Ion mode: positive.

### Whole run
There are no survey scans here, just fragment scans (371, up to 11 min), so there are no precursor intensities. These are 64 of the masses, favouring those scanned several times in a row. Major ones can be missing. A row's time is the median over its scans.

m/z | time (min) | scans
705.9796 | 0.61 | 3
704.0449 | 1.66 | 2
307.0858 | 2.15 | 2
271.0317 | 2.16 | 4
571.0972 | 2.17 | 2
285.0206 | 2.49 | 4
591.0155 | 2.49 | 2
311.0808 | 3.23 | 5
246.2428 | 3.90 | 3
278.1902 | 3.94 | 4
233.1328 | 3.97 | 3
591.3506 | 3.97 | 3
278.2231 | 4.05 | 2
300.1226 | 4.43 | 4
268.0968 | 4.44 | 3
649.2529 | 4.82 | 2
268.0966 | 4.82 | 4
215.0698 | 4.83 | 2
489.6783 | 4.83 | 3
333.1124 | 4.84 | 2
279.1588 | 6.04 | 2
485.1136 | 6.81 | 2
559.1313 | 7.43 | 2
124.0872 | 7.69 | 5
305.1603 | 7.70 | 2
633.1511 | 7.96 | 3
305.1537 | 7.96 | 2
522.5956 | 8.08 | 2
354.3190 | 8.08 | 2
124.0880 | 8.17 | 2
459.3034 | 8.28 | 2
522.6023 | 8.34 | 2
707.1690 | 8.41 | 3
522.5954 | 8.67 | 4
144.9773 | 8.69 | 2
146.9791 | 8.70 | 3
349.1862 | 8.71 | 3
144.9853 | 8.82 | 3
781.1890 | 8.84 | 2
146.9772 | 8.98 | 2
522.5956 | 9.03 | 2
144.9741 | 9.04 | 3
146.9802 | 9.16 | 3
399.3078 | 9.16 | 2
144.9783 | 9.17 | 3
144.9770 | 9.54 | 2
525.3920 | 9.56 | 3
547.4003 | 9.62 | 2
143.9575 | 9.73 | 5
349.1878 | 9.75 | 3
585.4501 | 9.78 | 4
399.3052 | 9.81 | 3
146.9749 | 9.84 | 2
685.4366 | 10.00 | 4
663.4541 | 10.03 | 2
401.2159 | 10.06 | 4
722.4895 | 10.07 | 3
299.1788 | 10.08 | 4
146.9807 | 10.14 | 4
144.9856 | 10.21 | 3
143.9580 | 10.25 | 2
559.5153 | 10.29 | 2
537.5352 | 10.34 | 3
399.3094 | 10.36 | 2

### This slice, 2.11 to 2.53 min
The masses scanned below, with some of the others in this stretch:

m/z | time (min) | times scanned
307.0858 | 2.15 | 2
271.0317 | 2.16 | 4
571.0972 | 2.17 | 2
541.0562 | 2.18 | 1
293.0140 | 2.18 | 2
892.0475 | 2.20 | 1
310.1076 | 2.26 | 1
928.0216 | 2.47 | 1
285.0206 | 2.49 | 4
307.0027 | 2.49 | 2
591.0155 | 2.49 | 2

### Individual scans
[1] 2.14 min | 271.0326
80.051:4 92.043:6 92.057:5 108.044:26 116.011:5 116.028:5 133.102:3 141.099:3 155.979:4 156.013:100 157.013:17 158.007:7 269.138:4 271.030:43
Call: Neutral formula C9H10N4O2S2 ([M+H]+); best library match sulfamethizole, SMILES Cc1nnc(NS(=O)(=O)c2ccc(N)cc2)s1. Compound class: Benzenoids / Benzene and substituted derivatives.
Peak assignments: 108.044: C6H6NO+; 116.028: C3H6N3S+; 157.013: C7H9S2+; 271.030: C9H11N4O2S2+ (precursor)

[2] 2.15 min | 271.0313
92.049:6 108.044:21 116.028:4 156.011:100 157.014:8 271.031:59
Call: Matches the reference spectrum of sulfamethizole. Formula C9H10N4O2S2, ion [M+H]+, structure Cc1nnc(NS(=O)(=O)c2ccc(N)cc2)s1. Class: Benzene and substituted derivatives.
Peak assignments: 92.049: C6H6N+ (*c1ccc(N)cc1); 108.044: C6H6NO+; 116.028: C3H6N3S+; 156.011: C6H6NO2S+ (*S(=O)(=O)c1ccc(N)cc1); 271.031: C9H11N4O2S2+ (precursor)

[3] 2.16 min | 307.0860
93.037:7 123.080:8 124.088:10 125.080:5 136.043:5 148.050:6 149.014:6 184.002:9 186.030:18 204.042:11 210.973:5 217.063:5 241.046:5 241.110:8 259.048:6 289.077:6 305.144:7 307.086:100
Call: C13H15N4O3S+; most likely C13H14N4O3S as [M+H]+. No structure assigned. Estimated probability 0.97. Likely class: Benzene and substituted derivatives.
Candidates for C13H14N4O3S [M+H]+, with the chance of each: 11% C=Nc1ccc(S(=O)(=O)Nc2nc(C)cc(C)n2)cc1O (in silico); 7% CC(=O)Nc1ccc(S(=O)(=O)Nc2nccc(C)n2)cc1; 6% Cc1cc(C)nc(NS(=O)(=O)c2ccc(NC=O)cc2)n1; 6% formylsulfamethin, Cc1cc(NS(=O)(=O)c2ccc(NC=O)cc2)nc(C)n1; 70% not listed
Peak assignments: 93.037: C3H9OS+; 123.080: C8H11O+; 136.043: C4H10NO2S+; 148.050: C7H6N3O+; 307.086: C13H15N4O3S+ (precursor)

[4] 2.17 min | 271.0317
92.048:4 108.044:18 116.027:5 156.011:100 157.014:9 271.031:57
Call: sulfamethizole, C9H10N4O2S2, [M+H]+, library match (level 2). SMILES Cc1nnc(NS(=O)(=O)c2ccc(N)cc2)s1. Belongs to Benzenoids / Benzene and substituted derivatives.
Peak assignments: 108.044: C6H6NO+; 116.027: C3H6N3S+; 156.011: C6H6NO2S+ (*S(=O)(=O)c1ccc(N)cc1); 271.031: C9H11N4O2S2+ (precursor)

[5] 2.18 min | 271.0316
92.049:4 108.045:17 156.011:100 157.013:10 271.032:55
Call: [M+H]+ of sulfamethizole (C9H10N4O2S2); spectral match. Cc1nnc(NS(=O)(=O)c2ccc(N)cc2)s1 Isomers are not excluded. (Benzenoids / Benzene and substituted derivatives).
Peak assignments: 92.049: C6H6N+ (*c1ccc(N)cc1); 108.045: C6H6NO+; 156.011: C6H6NO2S+ (*S(=O)(=O)c1ccc(N)cc1); 271.032: C9H11N4O2S2+ (precursor)

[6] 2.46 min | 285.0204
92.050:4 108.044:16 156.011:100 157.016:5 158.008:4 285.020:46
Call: C10H9ClN4O2S, seen as [M+H]+; assigned to Sulfachloropyridazine, Nc1ccc(S(=O)(=O)Nc2ccc(Cl)nn2)cc1. Estimated probability 0.91. Likely class: Benzene and substituted derivatives.
Candidates for C10H9ClN4O2S [M+H]+, with the chance of each: 91% Sulfachloropyridazine, Nc1ccc(S(=O)(=O)Nc2ccc(Cl)nn2)cc1; 4% Sulfaclozine, Nc1ccc(S(=O)(=O)Nc2cncc(Cl)n2)cc1; 5% not listed
Peak assignments: 108.044: C6H6NO+; 156.011: C6H6NO2S+ (*S(=O)(=O)c1ccc(N)cc1); 285.020: C10H10ClN4O2S+ (precursor)

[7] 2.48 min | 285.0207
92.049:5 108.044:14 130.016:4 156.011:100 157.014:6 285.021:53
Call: C10H9ClN4O2S, seen as [M+H]+; assigned to Sulfachloropyridazine, Nc1ccc(S(=O)(=O)Nc2ccc(Cl)nn2)cc1. Estimated probability 0.91. Likely class: Benzene and substituted derivatives.
Candidates for C10H9ClN4O2S [M+H]+, with the chance of each: 91% Sulfachloropyridazine, Nc1ccc(S(=O)(=O)Nc2ccc(Cl)nn2)cc1; 4% Sulfaclozine, Nc1ccc(S(=O)(=O)Nc2cncc(Cl)n2)cc1; 5% not listed
Peak assignments: 92.049: C6H6N+ (*c1ccc(N)cc1); 108.044: C6H6NO+; 130.016: C4H5ClN3+ (*Nc1ccc(Cl)nn1); 156.011: C6H6NO2S+ (*S(=O)(=O)c1ccc(N)cc1); 285.021: C10H10ClN4O2S+ (precursor)

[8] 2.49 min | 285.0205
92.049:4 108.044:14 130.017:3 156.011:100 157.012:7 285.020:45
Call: C10H9ClN4O2S, seen as [M+H]+; assigned to Sulfachloropyridazine, Nc1ccc(S(=O)(=O)Nc2ccc(Cl)nn2)cc1. Estimated probability 0.91. Likely class: Benzene and substituted derivatives.
Candidates for C10H9ClN4O2S [M+H]+, with the chance of each: 91% Sulfachloropyridazine, Nc1ccc(S(=O)(=O)Nc2ccc(Cl)nn2)cc1; 4% Sulfaclozine, Nc1ccc(S(=O)(=O)Nc2cncc(Cl)n2)cc1; 5% not listed
Peak assignments: 108.044: C6H6NO+; 156.011: C6H6NO2S+ (*S(=O)(=O)c1ccc(N)cc1); 285.020: C10H10ClN4O2S+ (precursor)

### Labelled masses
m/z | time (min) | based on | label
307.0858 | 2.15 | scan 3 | probably C13H14N4O3S [M+H]+
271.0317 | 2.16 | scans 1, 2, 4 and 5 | putatively sulfamethizole, C9H10N4O2S2 [M+H]+, often an added standard
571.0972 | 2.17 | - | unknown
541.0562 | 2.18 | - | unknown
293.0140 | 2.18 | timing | probably [M+Na]+ of the molecule that gives 271.0317 (putatively sulfamethizole), often an added standard
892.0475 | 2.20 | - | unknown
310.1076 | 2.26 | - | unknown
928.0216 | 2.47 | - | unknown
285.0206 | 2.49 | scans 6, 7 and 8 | Sulfachloropyridazine, C10H9ClN4O2S [M+H]+, often an added standard
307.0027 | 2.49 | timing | probably [M+Na]+ of the molecule that gives 285.0206 (Sulfachloropyridazine), often an added standard
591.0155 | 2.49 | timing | probably [2M+Na]+ of the molecule that gives 285.0206 (Sulfachloropyridazine), often an added standard

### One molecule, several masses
- At 2.16 min, 2 masses probably come from one molecule, putatively sulfamethizole (C9H10N4O2S2), often an added standard: 271.0317 [M+H]+ and 293.0140 [M+Na]+.
- At 2.49 min, 3 masses probably come from one molecule, Sulfachloropyridazine (C10H9ClN4O2S), often an added standard: 285.0206 [M+H]+, 307.0027 [M+Na]+ and 591.0155 [2M+Na]+.